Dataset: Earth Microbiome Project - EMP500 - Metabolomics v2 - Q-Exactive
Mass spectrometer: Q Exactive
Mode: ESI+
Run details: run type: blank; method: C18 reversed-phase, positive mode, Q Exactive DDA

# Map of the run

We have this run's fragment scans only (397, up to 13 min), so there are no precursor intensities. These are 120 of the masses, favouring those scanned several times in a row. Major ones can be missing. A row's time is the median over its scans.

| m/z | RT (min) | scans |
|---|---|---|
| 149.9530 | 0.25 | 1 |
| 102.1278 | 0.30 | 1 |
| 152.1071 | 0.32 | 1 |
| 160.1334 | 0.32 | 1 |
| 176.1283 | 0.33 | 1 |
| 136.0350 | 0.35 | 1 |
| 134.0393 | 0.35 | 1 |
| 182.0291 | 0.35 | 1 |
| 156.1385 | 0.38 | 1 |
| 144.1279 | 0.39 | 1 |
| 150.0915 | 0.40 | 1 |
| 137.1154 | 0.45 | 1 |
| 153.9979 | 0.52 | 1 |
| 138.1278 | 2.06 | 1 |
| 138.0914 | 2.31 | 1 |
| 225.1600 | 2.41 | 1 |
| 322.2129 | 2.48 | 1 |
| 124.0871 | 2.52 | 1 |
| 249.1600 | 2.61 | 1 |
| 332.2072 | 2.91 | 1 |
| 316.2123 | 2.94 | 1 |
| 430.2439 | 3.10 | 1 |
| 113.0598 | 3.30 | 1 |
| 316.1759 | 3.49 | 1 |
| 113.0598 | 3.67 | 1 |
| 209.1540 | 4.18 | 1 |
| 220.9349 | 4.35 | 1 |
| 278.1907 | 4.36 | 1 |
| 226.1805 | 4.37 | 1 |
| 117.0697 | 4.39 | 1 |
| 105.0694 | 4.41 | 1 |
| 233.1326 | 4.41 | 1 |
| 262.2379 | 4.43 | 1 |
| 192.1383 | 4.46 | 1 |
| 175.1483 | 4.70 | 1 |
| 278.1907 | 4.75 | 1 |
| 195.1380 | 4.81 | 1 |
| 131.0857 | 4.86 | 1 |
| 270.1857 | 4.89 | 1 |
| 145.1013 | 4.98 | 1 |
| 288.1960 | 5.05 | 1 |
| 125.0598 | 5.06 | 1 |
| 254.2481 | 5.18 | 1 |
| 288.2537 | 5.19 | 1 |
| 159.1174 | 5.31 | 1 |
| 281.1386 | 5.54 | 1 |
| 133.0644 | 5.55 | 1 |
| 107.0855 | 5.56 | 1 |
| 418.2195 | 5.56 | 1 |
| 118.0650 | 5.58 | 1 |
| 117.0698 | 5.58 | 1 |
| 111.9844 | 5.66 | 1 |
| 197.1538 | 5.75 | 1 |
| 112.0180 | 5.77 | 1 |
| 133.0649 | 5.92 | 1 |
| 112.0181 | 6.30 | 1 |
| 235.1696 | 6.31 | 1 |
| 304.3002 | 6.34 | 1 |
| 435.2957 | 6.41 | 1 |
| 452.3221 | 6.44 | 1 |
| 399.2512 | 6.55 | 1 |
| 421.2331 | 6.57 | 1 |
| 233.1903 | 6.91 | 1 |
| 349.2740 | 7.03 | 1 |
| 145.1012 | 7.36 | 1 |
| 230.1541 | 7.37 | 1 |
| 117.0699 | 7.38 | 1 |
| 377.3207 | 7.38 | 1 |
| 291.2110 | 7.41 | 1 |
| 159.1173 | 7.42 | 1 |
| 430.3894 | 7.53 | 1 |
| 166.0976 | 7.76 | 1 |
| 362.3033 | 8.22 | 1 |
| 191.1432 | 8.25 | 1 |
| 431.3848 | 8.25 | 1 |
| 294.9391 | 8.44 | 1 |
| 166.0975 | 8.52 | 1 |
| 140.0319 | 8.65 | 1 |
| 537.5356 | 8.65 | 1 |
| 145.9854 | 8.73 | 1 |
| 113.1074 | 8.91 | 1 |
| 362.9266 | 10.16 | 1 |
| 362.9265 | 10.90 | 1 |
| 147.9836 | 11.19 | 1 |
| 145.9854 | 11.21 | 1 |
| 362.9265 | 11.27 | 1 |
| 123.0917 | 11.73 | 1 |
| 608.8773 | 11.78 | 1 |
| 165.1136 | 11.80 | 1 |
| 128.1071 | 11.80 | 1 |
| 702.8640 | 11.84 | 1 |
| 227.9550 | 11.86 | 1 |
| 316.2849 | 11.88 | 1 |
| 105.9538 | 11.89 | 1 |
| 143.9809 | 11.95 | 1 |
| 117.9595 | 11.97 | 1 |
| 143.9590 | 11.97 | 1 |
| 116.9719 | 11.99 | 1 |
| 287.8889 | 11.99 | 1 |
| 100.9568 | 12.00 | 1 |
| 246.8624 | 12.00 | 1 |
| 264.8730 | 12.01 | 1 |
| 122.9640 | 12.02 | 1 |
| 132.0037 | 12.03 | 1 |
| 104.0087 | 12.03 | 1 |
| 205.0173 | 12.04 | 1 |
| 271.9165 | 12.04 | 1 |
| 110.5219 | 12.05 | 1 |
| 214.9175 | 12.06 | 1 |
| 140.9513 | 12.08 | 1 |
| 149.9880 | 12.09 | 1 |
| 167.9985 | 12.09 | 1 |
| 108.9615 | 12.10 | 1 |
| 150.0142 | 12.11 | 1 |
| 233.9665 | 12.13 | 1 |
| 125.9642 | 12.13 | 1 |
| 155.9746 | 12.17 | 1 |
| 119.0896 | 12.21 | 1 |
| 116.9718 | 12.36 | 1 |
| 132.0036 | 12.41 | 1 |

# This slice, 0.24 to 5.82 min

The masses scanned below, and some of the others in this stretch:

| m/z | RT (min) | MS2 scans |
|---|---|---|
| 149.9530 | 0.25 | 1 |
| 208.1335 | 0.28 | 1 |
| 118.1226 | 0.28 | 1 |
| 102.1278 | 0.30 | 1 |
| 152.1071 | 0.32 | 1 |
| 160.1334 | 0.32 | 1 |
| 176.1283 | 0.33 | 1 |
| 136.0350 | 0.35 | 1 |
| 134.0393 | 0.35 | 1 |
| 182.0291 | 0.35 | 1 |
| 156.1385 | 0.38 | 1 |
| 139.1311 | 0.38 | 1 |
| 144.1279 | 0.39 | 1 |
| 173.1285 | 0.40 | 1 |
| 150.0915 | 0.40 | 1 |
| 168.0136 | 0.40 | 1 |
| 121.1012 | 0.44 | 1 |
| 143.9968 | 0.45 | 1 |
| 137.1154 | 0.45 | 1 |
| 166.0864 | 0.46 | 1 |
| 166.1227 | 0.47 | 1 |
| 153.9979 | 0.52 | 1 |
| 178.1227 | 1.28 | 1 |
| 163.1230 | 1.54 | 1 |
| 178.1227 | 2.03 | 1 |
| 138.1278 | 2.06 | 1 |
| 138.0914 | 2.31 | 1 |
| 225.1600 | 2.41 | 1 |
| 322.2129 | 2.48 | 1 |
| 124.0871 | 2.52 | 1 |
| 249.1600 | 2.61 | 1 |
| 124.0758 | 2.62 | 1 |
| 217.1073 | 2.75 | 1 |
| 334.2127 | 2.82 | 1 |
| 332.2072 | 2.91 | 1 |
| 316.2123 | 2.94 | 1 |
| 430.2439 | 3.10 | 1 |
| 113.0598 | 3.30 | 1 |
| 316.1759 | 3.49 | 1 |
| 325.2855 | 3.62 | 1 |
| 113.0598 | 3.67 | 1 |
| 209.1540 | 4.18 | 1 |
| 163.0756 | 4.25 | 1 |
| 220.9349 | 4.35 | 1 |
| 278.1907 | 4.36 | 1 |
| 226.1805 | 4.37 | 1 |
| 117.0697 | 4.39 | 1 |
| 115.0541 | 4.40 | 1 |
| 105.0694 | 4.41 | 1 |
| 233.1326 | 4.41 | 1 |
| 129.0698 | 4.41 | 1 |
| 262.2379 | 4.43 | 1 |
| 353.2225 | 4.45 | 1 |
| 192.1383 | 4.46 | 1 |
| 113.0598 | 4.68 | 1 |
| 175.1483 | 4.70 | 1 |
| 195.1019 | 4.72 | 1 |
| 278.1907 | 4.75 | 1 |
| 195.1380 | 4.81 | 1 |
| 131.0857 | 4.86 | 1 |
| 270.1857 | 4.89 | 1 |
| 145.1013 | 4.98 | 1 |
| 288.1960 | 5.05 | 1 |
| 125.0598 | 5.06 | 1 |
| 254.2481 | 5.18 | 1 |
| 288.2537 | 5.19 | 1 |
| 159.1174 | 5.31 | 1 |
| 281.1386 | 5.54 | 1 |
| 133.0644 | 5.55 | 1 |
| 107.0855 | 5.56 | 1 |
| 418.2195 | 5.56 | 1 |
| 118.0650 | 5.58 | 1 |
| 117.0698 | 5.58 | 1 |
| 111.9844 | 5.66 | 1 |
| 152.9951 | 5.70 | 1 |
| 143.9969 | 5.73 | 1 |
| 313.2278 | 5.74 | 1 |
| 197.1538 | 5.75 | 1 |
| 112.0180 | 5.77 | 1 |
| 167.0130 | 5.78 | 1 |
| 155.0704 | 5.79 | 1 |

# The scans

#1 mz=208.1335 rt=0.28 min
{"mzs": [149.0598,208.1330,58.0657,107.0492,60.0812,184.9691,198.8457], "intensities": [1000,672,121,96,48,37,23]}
The ion is C12H18NO2+. Confidence 1.00.
Peak formulas, by exact mass:
  58.0657 C3H8N+ (C9H10O2 lost)
  60.0812 C3H10N+ (C9H8O2 lost)
  107.0492 C7H7O+ (C5H11NO lost)
  149.0598 C9H9O2+ (C3H9N lost)
  208.1330 precursor

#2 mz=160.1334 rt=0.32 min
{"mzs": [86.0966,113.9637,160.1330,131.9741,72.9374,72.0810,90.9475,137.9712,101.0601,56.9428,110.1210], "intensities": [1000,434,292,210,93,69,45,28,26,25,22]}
The ion is C8H18NO2+. Confidence 0.97.
Peak formulas, by exact mass:
  72.0810 C4H10N+ (C4H8O2 lost)
  86.0966 C5H12N+ (C3H6O2 lost)
  160.1330 precursor

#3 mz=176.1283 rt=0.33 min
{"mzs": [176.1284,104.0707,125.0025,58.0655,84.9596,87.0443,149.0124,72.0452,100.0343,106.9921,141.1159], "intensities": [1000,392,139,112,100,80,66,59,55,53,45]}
C8H18NO3+; most likely C8H17NO3 as [M+H]+. No structure assigned. Confidence 0.93.
Peak formulas, by exact mass:
  58.0655 C3H8N+ (C5H10O3 lost)
  72.0452 C3H6NO+ (C5H12O2 lost)
  87.0443 C4H7O2+ (C4H11NO lost)
  104.0707 C4H10NO2+ (C4H8O lost)
  176.1284 precursor
Chance of each structure for C8H17NO3 [M+H]+:
  (1-hydroxy-2-methylpropan-2-yl) 2-(dimethylamino)acetate, CN(C)CC(=O)OC(C)(C)CO (0.12)
  something else (0.88)

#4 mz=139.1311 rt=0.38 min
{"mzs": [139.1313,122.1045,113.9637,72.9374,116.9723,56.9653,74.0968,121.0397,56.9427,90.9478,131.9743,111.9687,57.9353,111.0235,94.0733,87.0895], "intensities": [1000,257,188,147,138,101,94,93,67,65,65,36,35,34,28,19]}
Ion formula probably C9H16N+. The selected precursor is its M+1 isotope peak.

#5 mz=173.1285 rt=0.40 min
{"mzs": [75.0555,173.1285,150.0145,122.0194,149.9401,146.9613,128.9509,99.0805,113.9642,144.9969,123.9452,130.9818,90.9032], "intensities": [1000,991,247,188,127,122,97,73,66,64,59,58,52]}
C8H17N2O2+; most likely C8H16N2O2 as [M+H]+. No structure assigned. Confidence 0.87.
Peak formulas, by exact mass:
  75.0555 C2H7N2O+ (C6H10O lost)
  99.0805 C6H11O+ (C2H6N2O lost)
  173.1285 precursor

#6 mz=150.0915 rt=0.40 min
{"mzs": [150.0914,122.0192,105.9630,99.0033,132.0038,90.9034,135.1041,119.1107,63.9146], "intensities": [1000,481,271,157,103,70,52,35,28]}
Ion formula probably C9H12NO+.

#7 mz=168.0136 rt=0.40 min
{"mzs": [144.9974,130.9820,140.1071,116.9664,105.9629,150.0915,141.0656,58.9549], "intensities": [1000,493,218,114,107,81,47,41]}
Unassigned.

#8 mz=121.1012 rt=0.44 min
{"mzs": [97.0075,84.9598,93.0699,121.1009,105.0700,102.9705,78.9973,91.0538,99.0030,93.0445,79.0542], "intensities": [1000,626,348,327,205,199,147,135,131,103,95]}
Ion formula probably C9H13+. Much of the strong signal is not assigned to this ion.

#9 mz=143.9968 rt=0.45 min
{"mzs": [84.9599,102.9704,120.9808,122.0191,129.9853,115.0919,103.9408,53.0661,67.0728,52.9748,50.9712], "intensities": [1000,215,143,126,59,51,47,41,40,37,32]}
Likely inorganic or metal-containing ion. Confidence 0.80.

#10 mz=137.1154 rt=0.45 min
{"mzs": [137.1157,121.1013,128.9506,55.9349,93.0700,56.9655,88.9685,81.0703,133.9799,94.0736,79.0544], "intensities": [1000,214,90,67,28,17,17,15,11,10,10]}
Ion formula probably C9H14N+. The selected precursor is its M+1 isotope peak.

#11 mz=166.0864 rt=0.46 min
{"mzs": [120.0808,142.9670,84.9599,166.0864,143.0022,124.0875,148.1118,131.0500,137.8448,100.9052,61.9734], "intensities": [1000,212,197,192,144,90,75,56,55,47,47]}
C9H12NO2+; most likely C9H11NO2 as [M+H]+. No structure assigned. This scan alone may not settle the call. Confidence 0.92.
Peak formulas, by exact mass:
  120.0808 C8H10N+ (CH2O2 lost)
  131.0500 C9H7O+ (H2O + NH3 lost)
  166.0864 precursor

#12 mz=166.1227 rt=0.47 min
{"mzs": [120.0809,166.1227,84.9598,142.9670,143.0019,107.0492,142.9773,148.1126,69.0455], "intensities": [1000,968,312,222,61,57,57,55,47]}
The ion is C10H16NO+. Confidence 1.00.
Peak formulas, by exact mass:
  107.0492 C7H7O+ (C3H9N lost)
  120.0809 C8H10N+ (C2H6O lost)
  148.1126 C10H14N+ (H2O lost)
  166.1227 precursor

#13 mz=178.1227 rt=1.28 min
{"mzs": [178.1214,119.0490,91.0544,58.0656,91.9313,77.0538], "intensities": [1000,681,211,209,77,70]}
The ion is C11H16NO+. Confidence 1.00.
Peak formulas, by exact mass:
  58.0656 C3H8N+ (C8H8O lost)
  91.0544 C7H7+ (C4H9NO lost)
  119.0490 C8H7O+ (C3H9N lost)
  178.1214 precursor
Chance of each structure for C11H16NO [M]+:
  (3-formylphenyl)methyl-trimethylazanium, C[N+](C)(C)Cc1cccc(C=O)c1 (0.34)
  (2-formylphenyl)methyl-trimethylazanium, C[N+](C)(C)Cc1ccccc1C=O (0.27)
  trimethyl(phenacyl)azanium, C[N+](C)(C)CC(=O)c1ccccc1 (0.16)
  (4-formylphenyl)methyl-trimethylazanium, C[N+](C)(C)Cc1ccc(C=O)cc1 (0.04)
  something else (0.19)

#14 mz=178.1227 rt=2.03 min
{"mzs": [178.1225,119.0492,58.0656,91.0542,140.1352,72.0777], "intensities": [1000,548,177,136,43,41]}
The ion is C11H16NO+. Confidence 1.00. Likely class: Benzene and substituted derivatives.
Peak formulas, by exact mass:
  58.0656 C3H8N+ (C8H8O lost)
  91.0542 C7H7+ (C4H9NO lost)
  119.0492 C8H7O+ (C3H9N lost)
  178.1225 precursor
Chance of each structure for C11H16NO [M]+:
  (3-formylphenyl)methyl-trimethylazanium, C[N+](C)(C)Cc1cccc(C=O)c1 (0.34)
  (2-formylphenyl)methyl-trimethylazanium, C[N+](C)(C)Cc1ccccc1C=O (0.27)
  trimethyl(phenacyl)azanium, C[N+](C)(C)CC(=O)c1ccccc1 (0.16)
  (4-formylphenyl)methyl-trimethylazanium, C[N+](C)(C)Cc1ccc(C=O)cc1 (0.04)
  something else (0.19)

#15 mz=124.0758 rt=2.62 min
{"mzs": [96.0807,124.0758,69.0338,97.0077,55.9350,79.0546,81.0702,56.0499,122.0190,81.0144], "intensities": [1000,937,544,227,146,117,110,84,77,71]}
The ion is C7H10NO+. Confidence 1.00.
Peak formulas, by exact mass:
  56.0499 C3H6N+ (C4H4O lost)
  69.0338 C4H5O+ (C3H5N lost)
  79.0546 C6H7+ (CH3NO lost)
  81.0702 C6H9+ (HNCO lost)
  96.0807 C6H10N+ (CO lost)
  124.0758 precursor

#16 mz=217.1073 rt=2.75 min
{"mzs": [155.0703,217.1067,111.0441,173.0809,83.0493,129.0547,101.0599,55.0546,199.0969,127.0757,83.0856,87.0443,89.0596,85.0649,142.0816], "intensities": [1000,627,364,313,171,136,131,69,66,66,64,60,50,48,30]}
The ion is C10H17O5+. Confidence 0.99.
Peak formulas, by exact mass:
  55.0546 C4H7+ (C6H10O5 lost)
  83.0493 C5H7O+ (C5H10O4 lost)
  83.0856 C6H11+ (C4H6O5 lost)
  85.0649 C5H9O+ (C5H8O4 lost)
  87.0443 C4H7O2+ (C6H10O3 lost)
  89.0596 C4H9O2+ (C6H8O3 lost)
  101.0599 C5H9O2+ (C5H8O3 lost)
  111.0441 C6H7O2+ (C4H10O3 lost)
  127.0757 C7H11O2+ (C3H6O3 lost)
  129.0547 C6H9O3+ (C4H8O2 lost)
  155.0703 C8H11O3+ (C2H6O2 lost)
  173.0809 C8H13O4+ (C2H4O lost)
  199.0969 C10H15O4+ (H2O lost)
  217.1067 precursor

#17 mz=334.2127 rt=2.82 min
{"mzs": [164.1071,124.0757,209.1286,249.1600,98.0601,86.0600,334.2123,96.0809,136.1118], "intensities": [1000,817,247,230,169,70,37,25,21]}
C18H28N3O3+; most likely C18H27N3O3 as [M+H]+. No structure assigned. Confidence 0.92.
Peak formulas, by exact mass:
  86.0600 C4H8NO+
  98.0601 C5H8NO+
  124.0757 C7H10NO+
  164.1071 C10H14NO+ (C8H14N2O2 lost)
  209.1286 C11H17N2O2+ (C7H11NO lost)
  249.1600 C14H21N2O2+ (C4H7NO lost)
  334.2123 precursor
Chance of each structure for C18H27N3O3 [M+H]+:
  O=C1CCCN1C=CCC(CCN1CCCC1=O)N1CCCC1=O (in silico) (0.07)
  O=C1CCCN1C1CC(N2CCCC2=O)CC(N2CCCC2=O)C1 (in silico) (0.03)
  something else (0.90)

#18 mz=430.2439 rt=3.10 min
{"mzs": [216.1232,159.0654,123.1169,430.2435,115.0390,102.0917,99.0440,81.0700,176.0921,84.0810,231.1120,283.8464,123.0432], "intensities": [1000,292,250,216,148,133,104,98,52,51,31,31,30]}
The ion is C21H36NO8+. Confidence 0.99. Likely class: Carboxylic acids and derivatives.
Peak formulas, by exact mass:
  81.0700 C6H9+
  84.0810 C5H10N+
  99.0440 C5H7O2+
  102.0917 C5H12NO+
  115.0390 C5H7O3+
  123.1169 C9H15+
  159.0654 C7H11O4+
  176.0921 C7H14NO4+
  216.1232 C10H18NO4+
  430.2435 precursor

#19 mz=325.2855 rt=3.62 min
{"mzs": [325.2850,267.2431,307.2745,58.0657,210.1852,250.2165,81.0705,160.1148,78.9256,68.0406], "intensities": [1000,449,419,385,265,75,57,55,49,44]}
The ion is C19H37N2O2+. Confidence 1.00.
Peak formulas, by exact mass:
  58.0657 C3H8N+
  81.0705 C6H9+
  210.1852 C13H24NO+ (C6H13NO lost)
  250.2165 C16H28NO+ (C3H9NO lost)
  267.2431 C16H31N2O+ (C3H6O lost)
  307.2745 C19H35N2O+ (H2O lost)
  325.2850 precursor

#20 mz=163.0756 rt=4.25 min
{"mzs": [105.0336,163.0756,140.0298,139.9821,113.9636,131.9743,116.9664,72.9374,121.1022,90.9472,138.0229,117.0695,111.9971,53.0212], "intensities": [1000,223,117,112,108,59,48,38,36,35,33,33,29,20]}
The ion is C10H11O2+. Confidence 0.94.
Peak formulas, by exact mass:
  105.0336 C7H5O+ (C3H6O lost)
  163.0756 precursor
Chance of each structure:
  3-hydroxypropyl benzoate, O=C(OCCCO)c1ccccc1 as [M+H-H2O]+ (0.04)
  Benzoylacetone, CC(=O)CC(=O)c1ccccc1 as [M+H]+ (0.04)
  Allyl benzoate, C=CCOC(=O)c1ccccc1 as [M+H]+ (0.04)
  something else (0.88)

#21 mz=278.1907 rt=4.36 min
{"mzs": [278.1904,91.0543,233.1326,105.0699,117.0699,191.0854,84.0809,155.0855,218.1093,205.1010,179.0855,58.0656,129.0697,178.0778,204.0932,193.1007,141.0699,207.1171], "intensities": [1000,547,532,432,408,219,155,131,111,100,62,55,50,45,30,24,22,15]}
[M+H]+, C20H23N, CN(C)CCC=C1c2ccccc2CCc2ccccc21, Amitriptyline [level 2]. (Benzenoids / Dibenzocycloheptenes).
Peak formulas, by exact mass:
  58.0656 C3H8N+ dimethyliminium
  84.0809 C5H10N+ (C15H14 lost)
  91.0543 C7H7+ benzyl/tropylium
  105.0699 C8H9+ (C12H15N lost)
  117.0699 C9H9+ (C11H15N lost)
  129.0697 C10H9+ (C10H15N lost)
  141.0699 C11H9+ (C9H15N lost)
  155.0855 C12H11+ (C8H13N lost)
  179.0855 C14H11+ (C6H13N lost)
  191.0854 C15H11+ (C5H13N lost)
  193.1007 C15H13+ (C5H11N lost)
  205.1010 C16H13+ (piece *C=C1c2ccccc2CCc2ccccc21)
  207.1171 C16H15+ (piece *C=C1c2ccccc2CCc2ccccc21)
  218.1093 C17H14+•
  233.1326 C18H17+ (C2H7N lost)
  278.1904 precursor

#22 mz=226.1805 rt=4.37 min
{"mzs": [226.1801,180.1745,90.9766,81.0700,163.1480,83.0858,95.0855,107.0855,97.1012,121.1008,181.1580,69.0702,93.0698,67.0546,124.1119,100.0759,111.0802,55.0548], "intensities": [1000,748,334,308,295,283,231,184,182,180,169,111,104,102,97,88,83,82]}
The ion is C13H24NO2+. Confidence 1.00.
Peak formulas, by exact mass:
  55.0548 C4H7+ (C9H17NO2 lost)
  67.0546 C5H7+ (C8H17NO2 lost)
  69.0702 C5H9+ (C8H15NO2 lost)
  81.0700 C6H9+ (C7H15NO2 lost)
  83.0858 C6H11+ (C7H13NO2 lost)
  93.0698 C7H9+ (C6H15NO2 lost)
  95.0855 C7H11+ (C6H13NO2 lost)
  97.1012 C7H13+ (C6H11NO2 lost)
  100.0759 C5H10NO+ (C8H14O lost)
  107.0855 C8H11+ (C5H13NO2 lost)
  111.0802 C7H11O+ (C6H13NO lost)
  121.1008 C9H13+ (C4H11NO2 lost)
  124.1119 C8H14N+ (C5H10O2 lost)
  163.1480 C12H19+ (CH5NO2 lost)
  180.1745 C12H22N+ (CH2O2 lost)
  181.1580 C12H21O+ (CH3NO lost)
  226.1801 precursor

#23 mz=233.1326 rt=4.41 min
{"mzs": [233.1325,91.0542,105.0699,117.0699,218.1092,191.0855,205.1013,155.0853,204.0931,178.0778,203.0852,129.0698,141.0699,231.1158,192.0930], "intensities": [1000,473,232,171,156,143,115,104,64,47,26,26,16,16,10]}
The ion is C18H17+. Confidence 1.00.
Peak formulas, by exact mass:
  91.0542 C7H7+ (C11H10 lost)
  105.0699 C8H9+ (C10H8 lost)
  117.0699 C9H9+ (C9H8 lost)
  129.0698 C10H9+ (C8H8 lost)
  155.0853 C12H11+ (C6H6 lost)
  178.0778 C14H10+•
  191.0855 C15H11+ (C3H6 lost)
  203.0852 C16H11+ (C2H6 lost)
  204.0931 C16H12+•
  205.1013 C16H13+ (C2H4 lost)
  218.1092 C17H14+•
  233.1325 precursor

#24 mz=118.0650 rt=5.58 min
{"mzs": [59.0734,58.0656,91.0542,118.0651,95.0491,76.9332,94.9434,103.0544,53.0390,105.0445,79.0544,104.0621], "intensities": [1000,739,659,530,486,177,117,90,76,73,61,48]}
The ion is C8H8N+.

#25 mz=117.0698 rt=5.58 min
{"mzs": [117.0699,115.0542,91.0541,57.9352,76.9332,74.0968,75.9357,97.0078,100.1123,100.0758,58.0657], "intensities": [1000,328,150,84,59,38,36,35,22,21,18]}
The ion is C9H9+.

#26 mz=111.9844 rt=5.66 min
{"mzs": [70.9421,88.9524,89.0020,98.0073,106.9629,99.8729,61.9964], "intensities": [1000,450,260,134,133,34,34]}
Likely inorganic or metal-containing ion. Confidence 0.80.

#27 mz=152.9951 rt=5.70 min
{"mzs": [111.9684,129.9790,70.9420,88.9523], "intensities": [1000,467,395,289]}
Likely inorganic or metal-containing ion. Confidence 0.80.

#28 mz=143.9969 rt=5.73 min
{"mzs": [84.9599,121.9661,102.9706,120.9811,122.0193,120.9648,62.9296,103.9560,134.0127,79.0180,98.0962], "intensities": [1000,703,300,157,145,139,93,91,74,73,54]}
Likely inorganic or metal-containing ion. Confidence 0.80.

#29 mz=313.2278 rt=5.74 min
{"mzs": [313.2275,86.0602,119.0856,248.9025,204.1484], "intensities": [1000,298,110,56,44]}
C20H29N2O+; most likely C20H28N2O as [M+H]+. No structure assigned. This scan alone may not settle the call. Confidence 0.71.
Peak formulas, by exact mass:
  86.0602 C4H8NO+
  119.0856 C9H11+ (C11H18N2O lost)
  313.2275 precursor
Chance of each structure for C20H28N2O [M+H]+:
  CCCC12CN3CC(C)(CN(C1)C3c1ccc(CC)cc1)C2=O (0.35)
  CCc1ccc(C2N3CC4(CC)CN2CC(CC)(C3)C4=O)cc1 (0.06)
  something else (0.59)

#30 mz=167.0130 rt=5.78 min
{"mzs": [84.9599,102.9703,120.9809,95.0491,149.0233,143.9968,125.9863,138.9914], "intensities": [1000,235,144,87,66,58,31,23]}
Likely inorganic or metal-containing ion. Confidence 0.80.

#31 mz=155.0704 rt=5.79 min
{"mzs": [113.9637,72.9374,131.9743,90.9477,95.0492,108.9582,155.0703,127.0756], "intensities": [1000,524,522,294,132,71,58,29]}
The ion is C8H11O3+. Much of the strong signal is not assigned to this ion.

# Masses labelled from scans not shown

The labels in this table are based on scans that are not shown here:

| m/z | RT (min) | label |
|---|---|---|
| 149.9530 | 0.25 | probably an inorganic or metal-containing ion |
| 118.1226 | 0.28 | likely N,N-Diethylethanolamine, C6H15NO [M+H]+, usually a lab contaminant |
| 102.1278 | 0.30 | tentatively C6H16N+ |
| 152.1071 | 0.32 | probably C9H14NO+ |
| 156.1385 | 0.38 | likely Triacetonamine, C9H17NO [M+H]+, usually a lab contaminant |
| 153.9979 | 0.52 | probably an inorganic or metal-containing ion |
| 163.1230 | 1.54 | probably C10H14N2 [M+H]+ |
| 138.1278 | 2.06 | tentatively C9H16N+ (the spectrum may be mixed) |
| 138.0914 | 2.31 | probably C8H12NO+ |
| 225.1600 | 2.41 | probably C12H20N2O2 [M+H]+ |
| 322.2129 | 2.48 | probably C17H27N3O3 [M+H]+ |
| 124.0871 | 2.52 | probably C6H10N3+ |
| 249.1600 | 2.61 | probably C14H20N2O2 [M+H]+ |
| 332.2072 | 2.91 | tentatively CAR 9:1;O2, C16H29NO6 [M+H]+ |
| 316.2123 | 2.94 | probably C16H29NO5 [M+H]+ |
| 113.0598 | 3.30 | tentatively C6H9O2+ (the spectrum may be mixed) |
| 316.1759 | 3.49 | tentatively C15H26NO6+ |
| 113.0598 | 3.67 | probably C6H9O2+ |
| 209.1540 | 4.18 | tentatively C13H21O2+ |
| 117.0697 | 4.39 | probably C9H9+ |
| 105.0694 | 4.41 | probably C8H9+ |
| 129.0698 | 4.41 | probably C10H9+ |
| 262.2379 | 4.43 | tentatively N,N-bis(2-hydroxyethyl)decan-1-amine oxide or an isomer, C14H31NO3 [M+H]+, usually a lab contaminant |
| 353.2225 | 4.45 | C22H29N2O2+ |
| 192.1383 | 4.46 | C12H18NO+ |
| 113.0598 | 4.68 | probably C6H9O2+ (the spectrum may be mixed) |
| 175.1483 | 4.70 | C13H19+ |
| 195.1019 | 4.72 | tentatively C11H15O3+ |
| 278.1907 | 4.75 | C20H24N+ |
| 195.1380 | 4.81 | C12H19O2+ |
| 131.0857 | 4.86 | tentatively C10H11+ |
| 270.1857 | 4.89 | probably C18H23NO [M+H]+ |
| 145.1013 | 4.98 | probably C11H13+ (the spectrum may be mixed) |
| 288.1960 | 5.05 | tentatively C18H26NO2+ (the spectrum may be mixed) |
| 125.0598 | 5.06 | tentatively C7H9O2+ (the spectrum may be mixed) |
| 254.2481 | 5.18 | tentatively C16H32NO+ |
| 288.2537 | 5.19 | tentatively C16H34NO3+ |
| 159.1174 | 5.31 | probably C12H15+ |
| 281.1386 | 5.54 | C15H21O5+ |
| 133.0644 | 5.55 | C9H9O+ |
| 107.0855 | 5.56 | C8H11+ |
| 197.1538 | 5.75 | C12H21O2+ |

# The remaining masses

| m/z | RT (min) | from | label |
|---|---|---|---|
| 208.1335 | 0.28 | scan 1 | C12H18NO2+ |
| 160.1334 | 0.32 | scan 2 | C8H18NO2+ |
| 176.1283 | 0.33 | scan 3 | probably C8H17NO3 [M+H]+ |
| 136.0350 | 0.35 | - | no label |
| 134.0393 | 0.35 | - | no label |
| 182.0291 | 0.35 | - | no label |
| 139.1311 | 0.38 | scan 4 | perhaps an isotope peak of C9H16N+ |
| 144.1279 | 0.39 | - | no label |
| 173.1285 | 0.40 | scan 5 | probably C8H16N2O2 [M+H]+ |
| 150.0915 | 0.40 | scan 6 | tentatively C9H12NO+ |
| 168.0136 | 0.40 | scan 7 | no label |
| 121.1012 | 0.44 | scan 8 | tentatively C9H13+ (the spectrum may be mixed) |
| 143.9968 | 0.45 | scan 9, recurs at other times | probably an inorganic or metal-containing ion (perhaps background, or a peak's tail) |
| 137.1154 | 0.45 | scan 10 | perhaps an isotope peak of C9H14N+ |
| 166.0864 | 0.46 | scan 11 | probably C9H11NO2 [M+H]+ |
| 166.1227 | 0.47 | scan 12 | C10H16NO+ |
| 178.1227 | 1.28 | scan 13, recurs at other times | C11H16NO+ (perhaps background, or a peak's tail) |
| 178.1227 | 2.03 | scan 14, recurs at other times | C11H16NO+ (perhaps background, or a peak's tail) |
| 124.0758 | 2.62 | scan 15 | C7H10NO+ |
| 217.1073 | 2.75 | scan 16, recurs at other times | C10H17O5+ (perhaps background, or a peak's tail) |
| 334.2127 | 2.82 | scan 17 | probably C18H27N3O3 [M+H]+ |
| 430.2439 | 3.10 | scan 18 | C21H36NO8+ |
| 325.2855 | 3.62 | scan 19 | C19H37N2O2+ |
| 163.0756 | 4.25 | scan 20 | C10H11O2+ |
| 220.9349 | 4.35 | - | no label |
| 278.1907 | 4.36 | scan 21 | putatively Amitriptyline, C20H23N [M+H]+ |
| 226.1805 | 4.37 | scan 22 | C13H24NO2+ |
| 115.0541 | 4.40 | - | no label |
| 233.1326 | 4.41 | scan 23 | C18H17+ |
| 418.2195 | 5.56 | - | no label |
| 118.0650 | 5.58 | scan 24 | probably C8H8N+ |
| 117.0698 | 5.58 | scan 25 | probably C9H9+ |
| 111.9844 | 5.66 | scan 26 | probably an inorganic or metal-containing ion |
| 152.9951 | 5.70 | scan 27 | probably an inorganic or metal-containing ion |
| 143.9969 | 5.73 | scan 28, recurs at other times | probably an inorganic or metal-containing ion (perhaps background, or a peak's tail) |
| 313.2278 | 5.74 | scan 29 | probably C20H28N2O [M+H]+ |
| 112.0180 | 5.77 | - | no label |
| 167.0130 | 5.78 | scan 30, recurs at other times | probably an inorganic or metal-containing ion (perhaps background, or a peak's tail) |
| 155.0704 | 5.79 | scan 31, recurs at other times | probably C8H11O3+ (the spectrum may be mixed) (perhaps background, or a peak's tail) |